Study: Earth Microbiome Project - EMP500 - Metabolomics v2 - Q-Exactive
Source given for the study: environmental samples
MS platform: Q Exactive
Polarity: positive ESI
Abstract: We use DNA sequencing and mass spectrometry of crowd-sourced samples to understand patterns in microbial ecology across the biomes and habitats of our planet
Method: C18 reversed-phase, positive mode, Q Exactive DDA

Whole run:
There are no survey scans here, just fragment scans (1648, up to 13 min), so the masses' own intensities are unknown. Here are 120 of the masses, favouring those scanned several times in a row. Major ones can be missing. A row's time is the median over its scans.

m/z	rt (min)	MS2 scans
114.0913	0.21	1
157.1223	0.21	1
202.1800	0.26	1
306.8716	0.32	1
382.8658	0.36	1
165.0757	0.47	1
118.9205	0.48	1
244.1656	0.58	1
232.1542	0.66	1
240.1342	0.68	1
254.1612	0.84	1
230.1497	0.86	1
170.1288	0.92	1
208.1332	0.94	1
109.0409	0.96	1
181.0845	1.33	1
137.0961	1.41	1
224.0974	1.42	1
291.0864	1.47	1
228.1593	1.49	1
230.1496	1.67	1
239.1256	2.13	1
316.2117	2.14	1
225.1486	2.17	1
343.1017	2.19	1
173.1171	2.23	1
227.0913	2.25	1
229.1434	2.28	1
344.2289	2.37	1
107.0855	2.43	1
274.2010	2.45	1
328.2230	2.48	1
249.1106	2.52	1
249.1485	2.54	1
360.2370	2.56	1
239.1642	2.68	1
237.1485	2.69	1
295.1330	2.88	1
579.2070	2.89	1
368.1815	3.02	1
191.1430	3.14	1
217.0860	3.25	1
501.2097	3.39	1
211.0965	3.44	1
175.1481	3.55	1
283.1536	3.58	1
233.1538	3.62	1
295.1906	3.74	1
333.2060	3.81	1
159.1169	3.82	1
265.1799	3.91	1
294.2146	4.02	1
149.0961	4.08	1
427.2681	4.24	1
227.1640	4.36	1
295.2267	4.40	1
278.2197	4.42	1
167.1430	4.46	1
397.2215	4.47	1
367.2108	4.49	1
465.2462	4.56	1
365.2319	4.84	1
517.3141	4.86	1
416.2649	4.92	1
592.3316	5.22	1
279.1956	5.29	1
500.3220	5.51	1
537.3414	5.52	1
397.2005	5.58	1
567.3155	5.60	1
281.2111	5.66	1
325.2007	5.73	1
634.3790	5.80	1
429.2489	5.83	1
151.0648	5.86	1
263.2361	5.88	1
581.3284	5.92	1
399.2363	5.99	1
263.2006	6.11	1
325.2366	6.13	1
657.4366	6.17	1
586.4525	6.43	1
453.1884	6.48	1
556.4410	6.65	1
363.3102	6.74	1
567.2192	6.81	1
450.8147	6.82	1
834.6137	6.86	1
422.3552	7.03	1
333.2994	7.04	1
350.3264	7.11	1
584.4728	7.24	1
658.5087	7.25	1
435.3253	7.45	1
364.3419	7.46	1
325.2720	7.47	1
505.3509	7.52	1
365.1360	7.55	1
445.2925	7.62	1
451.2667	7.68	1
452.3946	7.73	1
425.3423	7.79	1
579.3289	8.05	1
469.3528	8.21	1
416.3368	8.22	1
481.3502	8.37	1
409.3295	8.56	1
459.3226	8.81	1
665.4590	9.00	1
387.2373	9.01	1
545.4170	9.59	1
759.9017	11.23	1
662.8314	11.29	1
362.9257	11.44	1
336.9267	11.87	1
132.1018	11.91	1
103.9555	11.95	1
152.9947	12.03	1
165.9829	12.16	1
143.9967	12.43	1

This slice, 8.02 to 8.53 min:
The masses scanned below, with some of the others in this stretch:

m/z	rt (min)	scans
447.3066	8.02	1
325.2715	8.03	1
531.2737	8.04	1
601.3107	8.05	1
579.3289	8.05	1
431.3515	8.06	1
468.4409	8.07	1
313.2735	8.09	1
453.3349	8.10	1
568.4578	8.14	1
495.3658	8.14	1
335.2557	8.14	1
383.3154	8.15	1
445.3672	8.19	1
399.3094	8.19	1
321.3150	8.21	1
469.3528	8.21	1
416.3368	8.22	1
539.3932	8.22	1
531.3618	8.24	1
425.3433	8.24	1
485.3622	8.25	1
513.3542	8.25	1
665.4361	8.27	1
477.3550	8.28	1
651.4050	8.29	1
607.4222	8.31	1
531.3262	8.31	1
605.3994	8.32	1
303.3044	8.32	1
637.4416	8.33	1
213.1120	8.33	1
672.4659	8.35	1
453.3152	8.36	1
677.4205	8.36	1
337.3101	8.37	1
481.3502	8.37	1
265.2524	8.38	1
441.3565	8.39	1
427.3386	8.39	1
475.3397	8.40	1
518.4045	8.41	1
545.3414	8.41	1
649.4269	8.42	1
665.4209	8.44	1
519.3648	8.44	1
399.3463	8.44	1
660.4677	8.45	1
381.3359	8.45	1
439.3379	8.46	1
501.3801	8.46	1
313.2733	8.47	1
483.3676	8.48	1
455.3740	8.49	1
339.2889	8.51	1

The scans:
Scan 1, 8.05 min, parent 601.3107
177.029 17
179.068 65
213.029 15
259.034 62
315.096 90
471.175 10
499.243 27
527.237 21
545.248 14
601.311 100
Ion C28H51NaO10P+, likely [M+Na]+ of C28H51O10P; structure open.
Fragment ions:
177.029: C4H11NaO4P+
179.068: C8H12NaO3+
213.029: C7H11NaO4P+
259.034: C8H13NaO6P+
315.096: C12H21NaO6P+
471.175: C20H33NaO9P+
499.243: C23H41NaO8P+
527.237: C24H41NaO9P+ loss of C4H10O
545.248: C24H43NaO10P+ loss of C4H8
601.311: C28H51NaO10P+ (precursor)

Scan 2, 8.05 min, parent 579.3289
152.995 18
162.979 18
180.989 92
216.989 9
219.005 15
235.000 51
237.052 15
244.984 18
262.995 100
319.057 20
Appears at about the same time as scan 1, and together they fit one molecule, C28H51O10P, as [M+Na]+ there and [M+H]+ here. So this ion is probably C28H52O10P+.
Fragment ions:
152.995: C3H6O5P+
162.979: C4H4O5P+
180.989: C4H6O6P+
216.989: C7H6O6P+
219.005: C7H8O6P+
235.000: C7H8O7P+
237.052: C8H14O6P+
244.984: C8H6O7P+
262.995: C8H8O8P+

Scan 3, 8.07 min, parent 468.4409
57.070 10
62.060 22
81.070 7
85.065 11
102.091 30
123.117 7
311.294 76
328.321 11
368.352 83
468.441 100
Likely CCCCCCCCCCCCCCCCCC(=O)OCCN1C(C)(C)CC(O)CC1(C)C or a close isomer (C29H57NO3, [M+H]+). Class: Fatty Acyls.
Fragment ions:
57.070: C4H9+
62.060: C2H8NO+
81.070: C6H9+
85.065: C5H9O+
102.091: C5H12NO+
123.117: C9H15+
311.294: C20H39O2+
328.321: C20H42NO2+
368.352: C23H46NO2+
468.441: C29H58NO3+ (precursor)

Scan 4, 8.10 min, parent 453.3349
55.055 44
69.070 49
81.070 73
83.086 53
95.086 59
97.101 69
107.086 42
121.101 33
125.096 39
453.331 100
Tentative formulas, best first: C30H45O3+, score 0.88. Under C30H45O3+: assigned ions: 125.096 C8H13O+, 107.086 C8H11+, 97.101 C7H13+, 95.086 C7H11+, 83.086 C6H11+, 81.070 C6H9+, 69.070 C5H9+, 55.055 C4H7+.

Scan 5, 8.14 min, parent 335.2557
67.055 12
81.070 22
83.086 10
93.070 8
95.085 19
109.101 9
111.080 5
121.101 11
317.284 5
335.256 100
Tentative composition C19H36NaO3+.
Fragment ions:
67.055: C5H7+
81.070: C6H9+
83.086: C6H11+
93.070: C7H9+
95.085: C7H11+
109.101: C8H13+
111.080: C7H11O+
335.256: C19H36NaO3+ (precursor)

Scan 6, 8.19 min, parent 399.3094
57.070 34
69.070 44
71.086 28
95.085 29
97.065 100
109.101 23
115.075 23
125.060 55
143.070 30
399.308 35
Tentative composition C23H43O5+.
Fragment ions:
57.070: C4H9+
69.070: C5H9+
71.086: C5H11+
95.085: C7H11+
97.065: C6H9O+
109.101: C8H13+
115.075: C6H11O2+
125.060: C7H9O2+
143.070: C7H11O3+
399.308: C23H43O5+ (precursor)

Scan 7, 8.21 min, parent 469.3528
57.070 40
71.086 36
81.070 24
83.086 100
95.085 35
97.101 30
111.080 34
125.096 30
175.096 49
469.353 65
Tentative composition C27H49O6+. Class: Glycerolipids.
Fragment ions:
57.070: C4H9+
71.086: C5H11+
81.070: C6H9+
83.086: C6H11+
95.085: C7H11+
97.101: C7H13+
111.080: C7H11O+
125.096: C8H13O+
175.096: C8H15O4+
469.353: C27H49O6+ (precursor)

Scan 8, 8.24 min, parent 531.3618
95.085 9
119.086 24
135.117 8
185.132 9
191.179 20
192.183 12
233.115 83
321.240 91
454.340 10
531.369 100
Fragments with one fitting formula: 135.117 C10H15+, 119.086 C9H11+, 95.085 C7H11+.

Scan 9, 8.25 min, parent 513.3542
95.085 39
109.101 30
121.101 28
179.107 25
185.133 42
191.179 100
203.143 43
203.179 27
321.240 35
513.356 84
Ion C30H50NaO5+, likely [M+Na]+ of C30H50O5; structure open. A better scan would help confirm this.
Fragment ions:
95.085: C7H11+
109.101: C8H13+
179.107: C11H15O2+
185.133: C14H17+
191.179: C14H23+
203.143: C14H19O+
203.179: C15H23+
321.240: C18H34NaO3+
513.356: C30H50NaO5+ (precursor)

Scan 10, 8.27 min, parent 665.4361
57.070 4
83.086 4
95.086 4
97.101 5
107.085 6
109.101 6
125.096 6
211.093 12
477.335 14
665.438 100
Fragments with one fitting formula: 125.096 C8H13O+, 109.101 C8H13+, 107.085 C8H11+, 97.101 C7H13+, 95.086 C7H11+, 83.086 C6H11+, 57.070 C4H9+.

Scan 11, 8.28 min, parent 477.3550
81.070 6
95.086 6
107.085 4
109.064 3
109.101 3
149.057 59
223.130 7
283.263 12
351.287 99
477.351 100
Fragments with one fitting formula: 95.086 C7H11+, 81.070 C6H9+. Tentative formulas, best first: C27H50NaO5+, score 0.11.

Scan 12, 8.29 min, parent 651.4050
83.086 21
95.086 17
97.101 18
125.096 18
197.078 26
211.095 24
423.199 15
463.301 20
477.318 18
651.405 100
Fragments with one fitting formula: 125.096 C8H13O+, 97.101 C7H13+, 95.086 C7H11+, 83.086 C6H11+.

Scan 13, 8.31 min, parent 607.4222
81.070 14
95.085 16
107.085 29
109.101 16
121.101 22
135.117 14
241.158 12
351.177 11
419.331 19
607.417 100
Fragments with one fitting formula: 135.117 C10H15+, 109.101 C8H13+, 107.085 C8H11+, 95.085 C7H11+, 81.070 C6H9+. Tentative formulas, best first: C36H55N4O4+, score 0.24.

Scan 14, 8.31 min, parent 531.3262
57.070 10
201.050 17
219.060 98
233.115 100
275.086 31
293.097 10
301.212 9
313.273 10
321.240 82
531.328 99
Fragments with one fitting formula: 57.070 C4H9+.

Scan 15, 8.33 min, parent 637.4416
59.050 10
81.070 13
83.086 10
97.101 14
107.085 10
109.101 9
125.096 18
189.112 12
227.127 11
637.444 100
Fragments with one fitting formula: 125.096 C8H13O+, 109.101 C8H13+, 107.085 C8H11+, 97.101 C7H13+, 83.086 C6H11+, 81.070 C6H9+, 59.050 C3H7O+.

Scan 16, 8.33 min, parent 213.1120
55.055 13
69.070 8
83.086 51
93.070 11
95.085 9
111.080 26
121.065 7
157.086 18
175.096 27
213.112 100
Ion C11H17O4+, likely [M+H]+ of C11H16O4; structure open.
Fragment ions:
55.055: C4H7+
69.070: C5H9+
83.086: C6H11+
93.070: C7H9+
95.085: C7H11+
111.080: C7H11O+
121.065: C8H9O+ loss of C3H8O3
157.086: C8H13O3+ loss of C3H4O
175.096: C8H15O4+ loss of C3H2
213.112: C11H17O4+ (precursor)
Candidates, with the chance of each:
8-oxo-8-prop-2-ynoxyoctanoic acid, C#CCOC(=O)CCCCCCC(=O)O as [M+H]+: 0.15
8-(oxiran-2-ylmethoxy)-8-oxooctanoic acid, O=C(O)CCCCCCC(=O)OCC1CO1 as [M+H-H2O]+: 0.07
something else: 0.78

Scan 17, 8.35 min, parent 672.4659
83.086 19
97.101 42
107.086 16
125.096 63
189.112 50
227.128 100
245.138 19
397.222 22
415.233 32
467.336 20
Tentative composition C36H66NO10+.
Fragment ions:
83.086: C6H11+
97.101: C7H13+
107.086: C8H11+
125.096: C8H13O+
189.112: C9H17O4+
227.128: C12H19O4+
245.138: C12H21O5+
397.222: C21H33O7+
415.233: C21H35O8+
467.336: C27H47O6+

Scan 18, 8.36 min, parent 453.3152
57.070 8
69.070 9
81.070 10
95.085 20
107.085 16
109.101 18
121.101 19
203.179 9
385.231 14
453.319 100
Fragments with one fitting formula: 109.101 C8H13+, 107.085 C8H11+, 95.085 C7H11+, 81.070 C6H9+, 69.070 C5H9+, 57.070 C4H9+. Tentative formulas, best first: C33H41O+, score 0.46.

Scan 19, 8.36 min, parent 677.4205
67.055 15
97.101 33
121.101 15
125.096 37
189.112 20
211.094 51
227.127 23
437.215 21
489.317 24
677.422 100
Tentative composition C36H62NaO10+.
Fragment ions:
67.055: C5H7+
97.101: C7H13+
125.096: C8H13O+
189.112: C9H17O4+
211.094: C9H16NaO4+
227.127: C12H19O4+
437.215: C21H34NaO8+
489.317: C27H46NaO6+
677.422: C36H62NaO10+ (precursor)

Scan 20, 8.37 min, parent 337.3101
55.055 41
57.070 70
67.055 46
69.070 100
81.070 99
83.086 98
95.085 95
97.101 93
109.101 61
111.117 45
Ion formula C22H41O2+; adduct and structure open. Class: Fatty Acyls.
Fragment ions:
55.055: C4H7+
57.070: C4H9+
67.055: C5H7+
69.070: C5H9+
81.070: C6H9+
83.086: C6H11+
95.085: C7H11+
97.101: C7H13+
109.101: C8H13+
111.117: C8H15+

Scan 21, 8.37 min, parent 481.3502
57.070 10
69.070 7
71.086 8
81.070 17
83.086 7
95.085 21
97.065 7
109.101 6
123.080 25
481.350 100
Tentative composition C28H49O6+.
Fragment ions:
57.070: C4H9+
69.070: C5H9+
71.086: C5H11+
81.070: C6H9+
83.086: C6H11+
95.085: C7H11+
97.065: C6H9O+
109.101: C8H13+
123.080: C8H11O+
481.350: C28H49O6+ (precursor)

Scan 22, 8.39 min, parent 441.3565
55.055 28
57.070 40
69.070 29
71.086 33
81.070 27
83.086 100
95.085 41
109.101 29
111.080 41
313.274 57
Tentative composition C26H49O5+. This ion alone may not settle the call.
Fragment ions:
55.055: C4H7+
57.070: C4H9+
69.070: C5H9+
71.086: C5H11+
81.070: C6H9+
83.086: C6H11+
95.085: C7H11+
109.101: C8H13+
111.080: C7H11O+
313.274: C19H37O3+

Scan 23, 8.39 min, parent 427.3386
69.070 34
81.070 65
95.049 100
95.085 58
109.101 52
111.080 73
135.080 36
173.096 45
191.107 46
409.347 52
Fragments with one fitting formula: 135.080 C9H11O+, 111.080 C7H11O+, 109.101 C8H13+, 95.085 C7H11+, 95.049 C6H7O+, 81.070 C6H9+, 69.070 C5H9+.

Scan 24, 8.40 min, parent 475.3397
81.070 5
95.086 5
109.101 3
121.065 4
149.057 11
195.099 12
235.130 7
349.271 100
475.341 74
Fragments with one fitting formula: 81.070 C6H9+. Tentative formulas, best first: C27H48NaO5+, score 0.10.

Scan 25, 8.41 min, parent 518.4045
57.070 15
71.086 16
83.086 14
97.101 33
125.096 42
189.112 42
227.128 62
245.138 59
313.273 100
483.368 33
Tentative composition C28H56NO7+.
Fragment ions:
57.070: C4H9+
71.086: C5H11+
83.086: C6H11+
97.101: C7H13+
125.096: C8H13O+
189.112: C9H17O4+
227.128: C12H19O4+
245.138: C12H21O5+
313.273: C19H37O3+
483.368: C28H51O6+ loss of H2O + NH3

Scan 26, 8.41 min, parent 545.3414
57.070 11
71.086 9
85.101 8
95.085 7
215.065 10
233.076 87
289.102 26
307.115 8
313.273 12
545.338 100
Fragments with one fitting formula: 95.085 C7H11+, 85.101 C6H13+, 71.086 C5H11+, 57.070 C4H9+.

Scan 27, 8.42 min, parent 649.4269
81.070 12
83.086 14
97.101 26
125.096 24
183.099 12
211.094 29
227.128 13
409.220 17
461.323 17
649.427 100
Fragments with one fitting formula: 125.096 C8H13O+, 97.101 C7H13+, 83.086 C6H11+, 81.070 C6H9+.

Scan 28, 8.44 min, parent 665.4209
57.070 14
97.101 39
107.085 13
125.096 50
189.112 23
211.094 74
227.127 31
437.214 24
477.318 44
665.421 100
Tentative composition C35H62NaO10+.
Fragment ions:
57.070: C4H9+
97.101: C7H13+
107.085: C8H11+
125.096: C8H13O+
189.112: C9H17O4+
211.094: C9H16NaO4+
227.127: C12H19O4+
437.214: C21H34NaO8+
477.318: C26H46NaO6+
665.421: C35H62NaO10+ (precursor)

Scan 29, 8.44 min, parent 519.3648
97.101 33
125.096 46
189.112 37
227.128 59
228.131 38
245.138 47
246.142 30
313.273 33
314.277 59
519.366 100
Fragments with one fitting formula: 125.096 C8H13O+, 97.101 C7H13+.

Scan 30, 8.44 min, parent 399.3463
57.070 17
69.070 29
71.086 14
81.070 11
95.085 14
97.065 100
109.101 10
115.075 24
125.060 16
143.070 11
Ion C24H47O4+, likely [M+H]+ of C24H46O4; structure open.
Fragment ions:
57.070: C4H9+
69.070: C5H9+
71.086: C5H11+
81.070: C6H9+
95.085: C7H11+
97.065: C6H9O+
109.101: C8H13+
115.075: C6H11O2+
125.060: C7H9O2+
143.070: C7H11O3+

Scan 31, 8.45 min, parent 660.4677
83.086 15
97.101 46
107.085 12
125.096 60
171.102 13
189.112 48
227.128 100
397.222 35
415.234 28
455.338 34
Ion C35H66NO10+, likely [M+NH4]+ of C35H62O10; structure open.
Fragment ions:
83.086: C6H11+
97.101: C7H13+
107.085: C8H11+
125.096: C8H13O+
171.102: C9H15O3+
189.112: C9H17O4+
227.128: C12H19O4+
415.234: C21H35O8+
455.338: C26H47O6+

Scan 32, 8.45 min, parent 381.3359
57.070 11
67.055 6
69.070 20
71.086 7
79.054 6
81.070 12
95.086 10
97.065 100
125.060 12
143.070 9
Ion C24H45O3+, likely [M+H]+ of C24H44O3; structure open. Class: Fatty Acyls.
Fragment ions:
57.070: C4H9+
67.055: C5H7+
69.070: C5H9+
71.086: C5H11+
79.054: C6H7+
81.070: C6H9+
95.086: C7H11+
97.065: C6H9O+
125.060: C7H9O2+
143.070: C7H11O3+

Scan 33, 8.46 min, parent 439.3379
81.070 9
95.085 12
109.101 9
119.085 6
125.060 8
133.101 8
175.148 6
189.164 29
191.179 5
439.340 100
Fragments with one fitting formula: 133.101 C10H13+, 125.060 C7H9O2+, 119.085 C9H11+, 109.101 C8H13+, 95.085 C7H11+, 81.070 C6H9+. Tentative formulas, best first: C21H47N2O7+, score 0.10.

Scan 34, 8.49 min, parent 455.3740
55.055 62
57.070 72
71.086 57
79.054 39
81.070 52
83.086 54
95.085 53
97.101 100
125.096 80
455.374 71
Level 3: related to MG 24:1, with +O -H2 (+13.9793 Da). So [M+H]+ of C27H50O5. Treat the relationship as a lead only.
Fragment ions:
55.055: C4H7+
57.070: C4H9+
71.086: C5H11+
79.054: C6H7+
81.070: C6H9+
83.086: C6H11+
95.085: C7H11+
97.101: C7H13+
125.096: C8H13O+
455.374: C27H51O5+ (precursor)

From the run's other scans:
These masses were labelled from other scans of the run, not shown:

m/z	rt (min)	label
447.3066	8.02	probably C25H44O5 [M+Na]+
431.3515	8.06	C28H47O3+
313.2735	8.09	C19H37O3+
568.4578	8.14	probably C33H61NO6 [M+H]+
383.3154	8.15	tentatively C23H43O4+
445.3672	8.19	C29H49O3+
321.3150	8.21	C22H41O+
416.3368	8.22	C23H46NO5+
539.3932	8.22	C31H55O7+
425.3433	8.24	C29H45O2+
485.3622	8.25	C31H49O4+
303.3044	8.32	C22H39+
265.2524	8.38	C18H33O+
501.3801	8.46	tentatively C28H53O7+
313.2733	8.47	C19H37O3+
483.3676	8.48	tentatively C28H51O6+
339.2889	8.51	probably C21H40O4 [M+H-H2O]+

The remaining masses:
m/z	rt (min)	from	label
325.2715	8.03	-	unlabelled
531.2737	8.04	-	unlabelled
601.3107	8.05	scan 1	probably C28H51O10P [M+Na]+
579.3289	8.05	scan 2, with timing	probably [M+H]+ of the molecule that gives 601.3107 (C28H51O10P)
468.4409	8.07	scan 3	likely CCCCCCCCCCCCCCCCCC(=O)OCCN1C(C)(C)CC(O)CC1(C)C or an isomer, C29H57NO3 [M+H]+, usually a lab contaminant
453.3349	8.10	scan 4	unlabelled
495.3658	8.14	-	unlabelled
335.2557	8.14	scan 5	tentatively C19H36NaO3+
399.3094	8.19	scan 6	tentatively C23H43O5+
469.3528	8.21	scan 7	tentatively C27H49O6+
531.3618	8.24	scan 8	unlabelled
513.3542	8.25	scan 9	probably C30H50O5 [M+Na]+
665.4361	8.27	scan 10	unlabelled
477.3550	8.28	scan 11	unlabelled
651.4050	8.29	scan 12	unlabelled
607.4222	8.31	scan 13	unlabelled
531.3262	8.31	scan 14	unlabelled
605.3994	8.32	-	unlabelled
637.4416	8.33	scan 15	unlabelled
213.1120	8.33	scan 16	probably C11H16O4 [M+H]+
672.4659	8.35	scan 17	tentatively C36H66NO10+
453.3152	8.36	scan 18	unlabelled
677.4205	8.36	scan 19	tentatively C36H62NaO10+
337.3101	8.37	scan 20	C22H41O2+
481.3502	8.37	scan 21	tentatively C28H49O6+
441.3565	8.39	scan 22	tentatively C26H49O5+
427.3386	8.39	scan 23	unlabelled
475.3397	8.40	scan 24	unlabelled
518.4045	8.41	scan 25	tentatively C28H56NO7+
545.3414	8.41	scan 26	unlabelled
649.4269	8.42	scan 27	unlabelled
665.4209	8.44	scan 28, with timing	probably [M+Na]+ of the molecule that gives 660.4677 (C35H62O10)
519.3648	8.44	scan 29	unlabelled
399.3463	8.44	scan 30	probably C24H46O4 [M+H]+
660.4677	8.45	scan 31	probably C35H62O10 [M+NH4]+
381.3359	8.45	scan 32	probably C24H44O3 [M+H]+
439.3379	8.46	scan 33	unlabelled
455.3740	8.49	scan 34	probably C27H50O5 [M+H]+

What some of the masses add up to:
- At 8.05 min, 2 masses probably come from one molecule, C28H51O10P: 601.3107 [M+Na]+ and 579.3289 [M+H]+.
- At 8.45 min, 2 masses probably come from one molecule, C35H62O10: 660.4677 [M+NH4]+ and 665.4209 [M+Na]+.